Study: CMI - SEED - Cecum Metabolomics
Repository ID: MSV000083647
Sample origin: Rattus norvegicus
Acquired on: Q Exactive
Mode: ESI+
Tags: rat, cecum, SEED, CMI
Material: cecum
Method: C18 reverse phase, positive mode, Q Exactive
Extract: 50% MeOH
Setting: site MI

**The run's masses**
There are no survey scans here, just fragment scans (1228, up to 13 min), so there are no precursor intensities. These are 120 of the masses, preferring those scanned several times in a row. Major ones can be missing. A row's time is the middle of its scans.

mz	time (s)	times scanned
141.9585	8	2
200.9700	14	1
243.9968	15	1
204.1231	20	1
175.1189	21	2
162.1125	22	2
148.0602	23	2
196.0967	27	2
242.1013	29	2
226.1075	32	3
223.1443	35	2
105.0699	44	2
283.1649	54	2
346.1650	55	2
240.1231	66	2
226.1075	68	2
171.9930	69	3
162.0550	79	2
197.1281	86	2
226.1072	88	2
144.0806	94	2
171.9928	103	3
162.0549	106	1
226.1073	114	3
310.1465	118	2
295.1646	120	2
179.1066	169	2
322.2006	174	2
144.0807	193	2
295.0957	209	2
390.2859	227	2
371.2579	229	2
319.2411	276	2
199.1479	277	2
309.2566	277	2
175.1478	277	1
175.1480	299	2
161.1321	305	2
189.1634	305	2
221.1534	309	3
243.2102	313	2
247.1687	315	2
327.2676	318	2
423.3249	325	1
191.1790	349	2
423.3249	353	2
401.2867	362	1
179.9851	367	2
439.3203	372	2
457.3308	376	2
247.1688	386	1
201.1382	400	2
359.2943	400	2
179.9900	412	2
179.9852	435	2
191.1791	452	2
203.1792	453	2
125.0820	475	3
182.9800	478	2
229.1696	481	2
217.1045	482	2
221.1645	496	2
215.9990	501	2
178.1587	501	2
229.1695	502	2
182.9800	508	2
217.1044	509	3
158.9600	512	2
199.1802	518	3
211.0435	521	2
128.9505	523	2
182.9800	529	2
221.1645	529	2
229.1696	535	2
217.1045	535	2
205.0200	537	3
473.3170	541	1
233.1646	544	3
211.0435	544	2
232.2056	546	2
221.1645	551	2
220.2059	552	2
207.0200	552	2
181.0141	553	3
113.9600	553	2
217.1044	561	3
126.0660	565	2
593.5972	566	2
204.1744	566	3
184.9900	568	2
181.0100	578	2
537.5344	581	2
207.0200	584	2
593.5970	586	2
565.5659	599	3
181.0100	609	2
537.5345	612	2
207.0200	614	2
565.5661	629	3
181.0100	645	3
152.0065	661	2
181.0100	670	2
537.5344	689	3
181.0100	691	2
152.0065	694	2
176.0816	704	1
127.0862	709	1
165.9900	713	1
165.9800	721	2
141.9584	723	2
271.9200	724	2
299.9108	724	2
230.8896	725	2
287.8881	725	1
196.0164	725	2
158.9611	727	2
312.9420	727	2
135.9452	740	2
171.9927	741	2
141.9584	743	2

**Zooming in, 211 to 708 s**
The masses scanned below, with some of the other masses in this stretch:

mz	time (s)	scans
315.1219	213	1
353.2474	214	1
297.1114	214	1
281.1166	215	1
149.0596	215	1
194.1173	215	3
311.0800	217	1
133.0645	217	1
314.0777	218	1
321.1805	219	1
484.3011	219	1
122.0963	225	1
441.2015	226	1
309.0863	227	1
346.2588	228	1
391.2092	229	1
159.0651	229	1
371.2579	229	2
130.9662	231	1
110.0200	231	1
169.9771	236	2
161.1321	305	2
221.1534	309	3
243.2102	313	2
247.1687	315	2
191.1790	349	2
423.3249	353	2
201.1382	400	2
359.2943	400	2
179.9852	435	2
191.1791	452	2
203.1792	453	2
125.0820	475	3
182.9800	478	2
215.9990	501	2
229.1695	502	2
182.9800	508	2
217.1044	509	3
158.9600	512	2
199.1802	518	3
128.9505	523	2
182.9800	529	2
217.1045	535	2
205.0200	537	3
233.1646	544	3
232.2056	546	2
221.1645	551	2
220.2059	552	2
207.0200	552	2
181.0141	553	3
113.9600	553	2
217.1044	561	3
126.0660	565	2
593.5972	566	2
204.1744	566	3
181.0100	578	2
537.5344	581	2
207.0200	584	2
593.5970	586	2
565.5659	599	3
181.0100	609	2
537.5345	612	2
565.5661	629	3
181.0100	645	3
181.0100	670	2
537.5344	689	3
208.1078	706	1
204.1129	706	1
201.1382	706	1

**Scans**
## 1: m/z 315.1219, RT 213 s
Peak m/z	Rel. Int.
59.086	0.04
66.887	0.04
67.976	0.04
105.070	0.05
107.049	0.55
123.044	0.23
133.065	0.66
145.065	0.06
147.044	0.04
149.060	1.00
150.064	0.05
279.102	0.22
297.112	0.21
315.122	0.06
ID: Ion C18H19O5+, likely [M+H]+ of C18H18O5; structure open. (p = 0.99). Likely class: Furanoid lignans.
Assigned peaks:
- 105.070 = C8H9+
- 107.049 = C7H7O+
- 123.044 = C7H7O2+
- 133.065 = C9H9O+
- 145.065 = C10H9O+
- 147.044 = C9H7O2+
- 149.060 = C9H9O2+
- 279.102 = C18H15O3+ loss of 2 H2O
- 297.112 = C18H17O4+ loss of H2O
- 315.122 = C18H19O5+ precursor
Possible structures for C18H18O5 [M+H]+ (probability):
- 4-Hydroxyenterolactone, O=C1OCC(Cc2cccc(O)c2)C1Cc1ccc(O)c(O)c1: 0.23
- 4'-Hydroxyenterolactone, O=C1OCC(Cc2ccc(O)c(O)c2)C1Cc1cccc(O)c1: 0.20
- 5-Hydroxyenterolactone, O=C1OCC(Cc2cccc(O)c2)C1Cc1cc(O)cc(O)c1: 0.06
- 2'-Hydroxyenterolactone, O=C1OCC(Cc2cccc(O)c2O)C1Cc1cccc(O)c1: 0.05
- something else: 0.46

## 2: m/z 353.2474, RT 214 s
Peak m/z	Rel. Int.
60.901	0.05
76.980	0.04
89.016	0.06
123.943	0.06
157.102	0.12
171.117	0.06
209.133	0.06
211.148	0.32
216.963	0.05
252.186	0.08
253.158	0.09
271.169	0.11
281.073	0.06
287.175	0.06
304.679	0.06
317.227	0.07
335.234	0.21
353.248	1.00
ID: The ion is C24H33O2+. (p = 0.94).
Assigned peaks:
- 157.102 = C12H13+
- 171.117 = C13H15+
- 211.148 = C16H19+
- 252.186 = C19H24+•
- 253.158 = C18H21O+
- 271.169 = C18H23O2+ loss of C6H10
- 317.227 = C24H29+ loss of 2 H2O
- 353.248 = C24H33O2+ precursor

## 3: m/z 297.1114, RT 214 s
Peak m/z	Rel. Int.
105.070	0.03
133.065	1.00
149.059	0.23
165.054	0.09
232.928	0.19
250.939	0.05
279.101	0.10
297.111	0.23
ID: Elutes with scan 1, and together they fit one molecule, C18H18O5, as [M+H]+ there and [M+H-H2O]+ here. So this ion is probably C18H17O4+.
Assigned peaks:
- 133.065 = C9H9O+
- 149.059 = C9H9O2+
- 165.054 = C9H9O3+
- 279.101 = C18H15O3+ loss of H2O
- 297.111 = C18H17O4+ precursor

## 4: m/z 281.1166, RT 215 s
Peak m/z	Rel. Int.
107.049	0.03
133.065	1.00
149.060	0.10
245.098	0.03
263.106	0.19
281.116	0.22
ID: The ion is C18H17O3+. (p = 0.98). Likely class: Furanoid lignans.
Assigned peaks:
- 133.065 = C9H9O+
- 149.060 = C9H9O2+
- 263.106 = C18H15O2+ loss of H2O
- 281.116 = C18H17O3+ precursor

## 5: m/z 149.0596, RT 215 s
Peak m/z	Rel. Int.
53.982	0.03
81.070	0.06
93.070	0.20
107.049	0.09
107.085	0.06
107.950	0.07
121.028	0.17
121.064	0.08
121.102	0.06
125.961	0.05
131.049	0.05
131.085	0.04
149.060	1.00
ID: Ion C9H9O2+, likely [M+H]+ of C9H8O2; structure open. (p = 0.87).
Assigned peaks:
- 93.070 = C7H9+ loss of C2O2
- 107.049 = C7H7O+ loss of C2H2O
- 121.028 = C7H5O2+ loss of C2H4
- 121.064 = C8H9O+ loss of CO
- 131.049 = C9H7O+ loss of H2O
- 149.060 = C9H9O2+ precursor
Possible structures (probability):
- 2-Ethoxybenzoic acid, CCOc1ccccc1C(=O)O as [M+H-H2O]+: 0.09
- 2-methylidene-3H-1-benzofuran-3-ol, C=C1Oc2ccccc2C1O as [M+H]+: 0.05
- 6,6a-dihydro-1aH-indeno[2,3-b]oxiren-6-ol, OC1c2ccccc2C2OC12 as [M+H]+: 0.03
- something else: 0.83

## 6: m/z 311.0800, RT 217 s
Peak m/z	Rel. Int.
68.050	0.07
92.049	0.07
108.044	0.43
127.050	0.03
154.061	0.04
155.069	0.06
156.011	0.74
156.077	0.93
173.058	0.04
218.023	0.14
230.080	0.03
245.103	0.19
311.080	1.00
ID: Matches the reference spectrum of Sulfadimethoxine. Formula C12H14N4O4S, ion [M+H]+, structure COc1cc(NS(=O)(=O)c2ccc(N)cc2)nc(OC)n1. Alternative with the same formula: Sulfadoxine (COc1ncnc(NS(=O)(=O)c2ccc(N)cc2)c1OC). Belongs to Benzenoids / Benzene and substituted derivatives.
Assigned peaks:
- 92.049 = C6H6N+
- 108.044 = C6H6NO+
- 127.050 = C5H7N2O2+
- 154.061 = C6H8N3O2+
- 156.011 = C6H6NO2S+
- 156.077 = C6H10N3O2+
- 218.023 = C6H8N3O4S+ loss of C6H7N
- 245.103 = C12H13N4O2+ loss of H2O2S
- 311.080 = C12H15N4O4S+ precursor

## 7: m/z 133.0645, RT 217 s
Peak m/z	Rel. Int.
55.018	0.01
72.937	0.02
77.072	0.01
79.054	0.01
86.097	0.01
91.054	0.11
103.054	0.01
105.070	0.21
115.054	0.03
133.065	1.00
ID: The ion is C9H9O+. (p = 1.00).
Assigned peaks:
- 55.018 = C3H3O+ loss of C6H6
- 79.054 = C6H7+ loss of C3H2O
- 91.054 = C7H7+ loss of C2H2O
- 103.054 = C8H7+ loss of CH2O
- 105.070 = C8H9+ loss of CO
- 115.054 = C9H7+ loss of H2O
- 133.065 = C9H9O+ precursor

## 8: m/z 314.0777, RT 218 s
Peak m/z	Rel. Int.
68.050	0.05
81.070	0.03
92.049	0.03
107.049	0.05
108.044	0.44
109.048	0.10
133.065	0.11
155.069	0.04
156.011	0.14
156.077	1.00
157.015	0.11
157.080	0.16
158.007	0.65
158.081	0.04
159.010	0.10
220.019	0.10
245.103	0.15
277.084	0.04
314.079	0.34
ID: Low-mass fragments fit 156.077 C6H10N3O2+, 108.044 C6H6NO+. No formula scored well. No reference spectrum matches.

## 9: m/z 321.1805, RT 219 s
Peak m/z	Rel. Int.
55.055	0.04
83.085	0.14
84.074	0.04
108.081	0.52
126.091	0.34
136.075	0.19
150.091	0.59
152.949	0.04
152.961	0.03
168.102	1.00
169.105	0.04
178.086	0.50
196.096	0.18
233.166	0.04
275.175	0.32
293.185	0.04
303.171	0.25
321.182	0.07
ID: Ion C17H25N2O4+, likely [M+H]+ of C17H24N2O4; structure open. (p = 0.92).
Assigned peaks:
- 83.085 = C6H11+
- 108.081 = C7H10N+
- 126.091 = C7H12NO+
- 136.075 = C8H10NO+
- 150.091 = C9H12NO+
- 168.102 = C9H14NO2+
- 178.086 = C10H12NO2+
- 196.096 = C10H14NO3+
- 233.166 = C14H21N2O+ loss of C3H4O3
- 275.175 = C16H23N2O2+ loss of CH2O2
- 303.171 = C17H23N2O3+ loss of H2O
- 321.182 = C17H25N2O4+ precursor

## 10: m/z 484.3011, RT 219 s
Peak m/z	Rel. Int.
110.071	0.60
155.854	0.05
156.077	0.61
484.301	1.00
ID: Tentative composition C24H42N3O7+. (p = 0.81). Likely class: Carboxylic acids and derivatives. A better scan would help confirm this.
Assigned peaks:
- 110.071 = C5H8N3+
- 156.077 = C6H10N3O2+
- 484.301 = C24H42N3O7+ precursor

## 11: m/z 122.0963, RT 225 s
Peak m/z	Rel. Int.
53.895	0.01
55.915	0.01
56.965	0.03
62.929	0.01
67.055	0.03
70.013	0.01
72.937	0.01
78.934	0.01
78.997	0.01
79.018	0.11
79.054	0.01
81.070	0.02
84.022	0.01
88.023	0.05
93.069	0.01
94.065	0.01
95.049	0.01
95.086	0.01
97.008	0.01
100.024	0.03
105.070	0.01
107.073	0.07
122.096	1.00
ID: Ion C8H12N+, likely [M+H]+ of C8H11N; structure open.

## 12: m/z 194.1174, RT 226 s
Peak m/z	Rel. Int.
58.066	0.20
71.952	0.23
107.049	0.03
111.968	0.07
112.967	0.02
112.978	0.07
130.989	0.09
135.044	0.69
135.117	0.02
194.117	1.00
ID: Ion C11H16NO2+, likely [M]+ of C11H16NO2; structure open. (p = 0.81).
Assigned peaks:
- 58.066 = C3H8N+
- 135.044 = C8H7O2+ loss of C3H9N
- 194.117 = C11H16NO2+ precursor
Possible structures for C11H16NO2 [M]+ (probability):
- (4-carboxyphenyl)methyl-trimethylazanium, C[N+](C)(C)Cc1ccc(C(=O)O)cc1: 0.48
- (3-carboxyphenyl)methyl-trimethylazanium, C[N+](C)(C)Cc1cccc(C(=O)O)c1: 0.03
- something else: 0.49

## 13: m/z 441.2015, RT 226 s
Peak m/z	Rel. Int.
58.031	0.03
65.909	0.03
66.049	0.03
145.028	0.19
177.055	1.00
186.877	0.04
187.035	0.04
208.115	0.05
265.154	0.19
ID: C24H28N2O6, seen as [M+H]+; assigned to Diferuloyl putrescine, COc1cc(C=CC(=O)NCCCCNC(=O)C=Cc2ccc(O)c(OC)c2)ccc1O. (p = 0.92). Likely class: Cinnamic acids and derivatives.
Assigned peaks:
- 145.028 = C9H5O2+
- 177.055 = C10H9O3+ feruloyl acylium
- 265.154 = C14H21N2O3+ from *NCCCCNC(=O)C=Cc1ccc(O)c(OC)c1
Possible structures for C24H28N2O6 [M+H]+ (probability):
- Diferuloyl putrescine, COc1cc(C=CC(=O)NCCCCNC(=O)C=Cc2ccc(O)c(OC)c2)ccc1O: 0.92
- something else: 0.08

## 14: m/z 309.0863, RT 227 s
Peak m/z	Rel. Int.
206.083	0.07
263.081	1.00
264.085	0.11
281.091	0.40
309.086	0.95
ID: Likely Flazin, O=C(O)c1cc2c([nH]c3ccccc32)c(-c2ccc(CO)o2)n1 (C17H12N2O4, [M+H]+). (p = 0.74).
Assigned peaks:
- 263.081 = C16H11N2O2+ loss of CH2O2
- 281.091 = C16H13N2O3+ loss of CO
- 309.086 = C17H13N2O4+ precursor
Possible structures for C17H12N2O4 [M+H]+ (probability):
- Flazin, O=C(O)c1cc2c([nH]c3ccccc32)c(-c2ccc(CO)o2)n1: 0.74
- something else: 0.26

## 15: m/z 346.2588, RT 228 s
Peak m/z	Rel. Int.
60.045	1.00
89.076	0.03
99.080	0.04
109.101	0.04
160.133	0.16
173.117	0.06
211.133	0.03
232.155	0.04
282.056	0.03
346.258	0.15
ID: Tentative composition C18H36NO5+. A better scan would help confirm this. (p = 0.70).
Assigned peaks:
- 60.045 = C2H6NO+
- 160.133 = C8H18NO2+
- 173.117 = C9H17O3+
- 232.155 = C11H22NO4+
- 346.258 = C18H36NO5+ precursor

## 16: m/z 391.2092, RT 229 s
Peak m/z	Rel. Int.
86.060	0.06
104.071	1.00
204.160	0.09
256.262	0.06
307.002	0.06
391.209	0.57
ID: Low-mass fragments fit 104.071 C4H10NO2+, 86.060 C4H8NO+. No formula scored well. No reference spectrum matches.

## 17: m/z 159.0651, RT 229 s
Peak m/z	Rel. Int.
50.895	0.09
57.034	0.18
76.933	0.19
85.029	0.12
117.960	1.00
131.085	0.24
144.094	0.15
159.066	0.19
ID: Reads as inorganic or metal-containing ion. A better scan would help confirm this. (p = 0.78)

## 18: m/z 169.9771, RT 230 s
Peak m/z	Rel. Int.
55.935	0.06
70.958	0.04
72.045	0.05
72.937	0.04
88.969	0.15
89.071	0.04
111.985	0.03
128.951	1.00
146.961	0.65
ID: Reads as inorganic or metal-containing ion. (p = 0.80)

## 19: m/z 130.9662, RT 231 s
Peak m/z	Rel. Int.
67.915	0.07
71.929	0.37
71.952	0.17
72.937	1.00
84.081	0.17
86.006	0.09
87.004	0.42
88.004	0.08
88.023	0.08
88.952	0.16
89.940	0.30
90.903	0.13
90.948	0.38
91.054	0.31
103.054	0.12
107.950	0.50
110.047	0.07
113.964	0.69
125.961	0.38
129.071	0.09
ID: Reads as inorganic or metal-containing ion. (p = 0.80)

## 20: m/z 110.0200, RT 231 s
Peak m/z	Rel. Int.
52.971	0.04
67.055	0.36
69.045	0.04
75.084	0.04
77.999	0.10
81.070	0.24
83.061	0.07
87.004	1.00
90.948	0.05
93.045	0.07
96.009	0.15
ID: No formula scored well. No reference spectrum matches.

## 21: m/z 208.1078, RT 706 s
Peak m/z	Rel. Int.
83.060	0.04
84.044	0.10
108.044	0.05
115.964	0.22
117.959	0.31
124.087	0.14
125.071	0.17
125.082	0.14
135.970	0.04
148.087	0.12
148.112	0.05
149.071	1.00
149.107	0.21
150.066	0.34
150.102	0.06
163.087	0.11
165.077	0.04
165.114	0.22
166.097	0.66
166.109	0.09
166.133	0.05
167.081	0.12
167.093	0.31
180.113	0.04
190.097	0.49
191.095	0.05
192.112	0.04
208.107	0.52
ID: Tentative composition C10H14N3O2+. (p = 0.52).
Assigned peaks:
- 84.044 = C4H6NO+
- 108.044 = C6H6NO+
- 124.087 = C6H10N3+ loss of C4H4O2
- 125.071 = C6H9N2O+ loss of C4H5NO
- 148.087 = C8H10N3+ loss of C2H4O2
- 149.071 = C8H9N2O+ loss of C2H5NO
- 149.107 = C9H13N2+ loss of CHNO2
- 150.066 = C7H8N3O+ loss of C3H6O
- 150.102 = C8H12N3+ loss of C2H2O2
- 163.087 = C9H11N2O+ loss of CH3NO
- 166.097 = C8H12N3O+ loss of C2H2O
- 167.081 = C8H11N2O2+ loss of C2H3N
- 190.097 = C10H12N3O+ loss of H2O
- 208.107 = C10H14N3O2+ precursor
Possible structures for C10H13N3O2 [M+H]+ (probability):
- N-(3-acetamido-5-aminophenyl)acetamide, CC(=O)Nc1cc(N)cc(NC(C)=O)c1: 0.10
- N-(3-acetamido-4-aminophenyl)acetamide, CC(=O)Nc1ccc(N)c(NC(C)=O)c1: 0.05
- N-(4-acetamido-3-aminophenyl)acetamide, CC(=O)Nc1ccc(NC(C)=O)c(N)c1: 0.03
- something else: 0.82

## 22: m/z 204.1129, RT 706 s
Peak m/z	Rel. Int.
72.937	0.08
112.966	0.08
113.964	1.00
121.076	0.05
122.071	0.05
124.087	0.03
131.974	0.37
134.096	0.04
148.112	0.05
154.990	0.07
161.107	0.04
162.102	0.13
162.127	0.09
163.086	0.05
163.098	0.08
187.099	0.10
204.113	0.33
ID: Tentative composition C11H14N3O+. This spectrum alone may not be enough to confirm it.

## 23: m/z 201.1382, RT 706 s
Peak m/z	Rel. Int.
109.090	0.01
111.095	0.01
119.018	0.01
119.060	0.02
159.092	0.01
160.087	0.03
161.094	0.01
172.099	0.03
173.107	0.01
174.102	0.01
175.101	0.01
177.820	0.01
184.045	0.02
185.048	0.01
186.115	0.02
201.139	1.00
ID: Tentative composition C13H17N2+. A better scan would help confirm this.

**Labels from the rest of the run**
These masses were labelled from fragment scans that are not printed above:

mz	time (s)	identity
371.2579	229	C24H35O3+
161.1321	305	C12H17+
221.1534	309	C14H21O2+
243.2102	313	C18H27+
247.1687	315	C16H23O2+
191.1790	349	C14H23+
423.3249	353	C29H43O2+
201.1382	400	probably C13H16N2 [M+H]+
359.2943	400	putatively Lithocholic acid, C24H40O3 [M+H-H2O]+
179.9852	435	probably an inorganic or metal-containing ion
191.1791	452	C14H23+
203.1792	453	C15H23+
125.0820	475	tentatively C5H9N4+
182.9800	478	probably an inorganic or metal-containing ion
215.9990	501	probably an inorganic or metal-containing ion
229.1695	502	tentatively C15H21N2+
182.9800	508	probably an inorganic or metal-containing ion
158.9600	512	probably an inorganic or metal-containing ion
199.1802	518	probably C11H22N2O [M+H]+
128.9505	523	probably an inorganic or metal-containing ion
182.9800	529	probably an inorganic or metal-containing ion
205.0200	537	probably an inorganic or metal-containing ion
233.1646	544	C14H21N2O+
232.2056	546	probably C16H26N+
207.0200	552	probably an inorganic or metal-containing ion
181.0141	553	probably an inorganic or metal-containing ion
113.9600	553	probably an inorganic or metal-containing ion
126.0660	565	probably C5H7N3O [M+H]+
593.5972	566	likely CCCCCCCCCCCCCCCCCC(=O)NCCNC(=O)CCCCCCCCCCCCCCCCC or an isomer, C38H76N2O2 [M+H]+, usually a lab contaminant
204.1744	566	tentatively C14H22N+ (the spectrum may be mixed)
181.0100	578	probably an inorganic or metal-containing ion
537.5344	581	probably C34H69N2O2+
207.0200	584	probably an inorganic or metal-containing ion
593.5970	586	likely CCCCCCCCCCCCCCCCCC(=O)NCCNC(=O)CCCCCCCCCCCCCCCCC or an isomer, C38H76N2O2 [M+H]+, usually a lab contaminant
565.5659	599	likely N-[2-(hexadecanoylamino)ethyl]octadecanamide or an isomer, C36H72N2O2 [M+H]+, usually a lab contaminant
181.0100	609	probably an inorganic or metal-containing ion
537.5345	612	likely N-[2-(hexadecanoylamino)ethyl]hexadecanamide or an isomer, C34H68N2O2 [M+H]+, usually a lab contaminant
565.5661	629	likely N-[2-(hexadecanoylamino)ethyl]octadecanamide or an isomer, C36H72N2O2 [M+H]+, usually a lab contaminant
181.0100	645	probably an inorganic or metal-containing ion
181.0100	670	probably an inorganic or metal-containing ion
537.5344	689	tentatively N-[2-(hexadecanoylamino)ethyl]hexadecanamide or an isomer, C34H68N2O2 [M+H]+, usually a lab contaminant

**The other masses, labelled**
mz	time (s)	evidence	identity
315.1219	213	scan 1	probably C18H18O5 [M+H]+
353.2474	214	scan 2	C24H33O2+
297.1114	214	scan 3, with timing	probably [2M+H]+ of the molecule that gives 149.0596 (C9H8O2)
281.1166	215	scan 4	C18H17O3+
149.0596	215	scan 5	probably C9H8O2 [M+H]+
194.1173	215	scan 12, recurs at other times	probably C11H16NO2 [M]+ (perhaps background, or a peak's tail)
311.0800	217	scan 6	putatively Sulfadimethoxine or an isomer, C12H14N4O4S [M+H]+, often an added standard
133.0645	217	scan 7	C9H9O+
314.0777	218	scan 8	unknown
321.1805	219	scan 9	probably C17H24N2O4 [M+H]+
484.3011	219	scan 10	tentatively C24H42N3O7+
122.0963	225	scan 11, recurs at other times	probably C8H11N [M+H]+ (perhaps background, or a peak's tail)
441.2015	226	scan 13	Diferuloyl putrescine, C24H28N2O6 [M+H]+
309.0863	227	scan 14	likely Flazin, C17H12N2O4 [M+H]+
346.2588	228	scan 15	tentatively C18H36NO5+
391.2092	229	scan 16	unknown
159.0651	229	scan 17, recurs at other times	probably an inorganic or metal-containing ion (perhaps background, or a peak's tail)
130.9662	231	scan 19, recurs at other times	probably an inorganic or metal-containing ion (perhaps background, or a peak's tail)
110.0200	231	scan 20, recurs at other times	unknown (perhaps background, or a peak's tail)
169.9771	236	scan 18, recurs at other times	probably an inorganic or metal-containing ion (perhaps background, or a peak's tail)
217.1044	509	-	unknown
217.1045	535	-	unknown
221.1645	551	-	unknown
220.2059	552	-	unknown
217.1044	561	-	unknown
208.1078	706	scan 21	tentatively C10H14N3O2+
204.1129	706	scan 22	tentatively C11H14N3O+
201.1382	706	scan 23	tentatively C13H17N2+

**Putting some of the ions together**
- At 215 s, 2 masses probably come from one molecule, C9H8O2: 149.0596 [M+H]+ and 297.1114 [2M+H]+.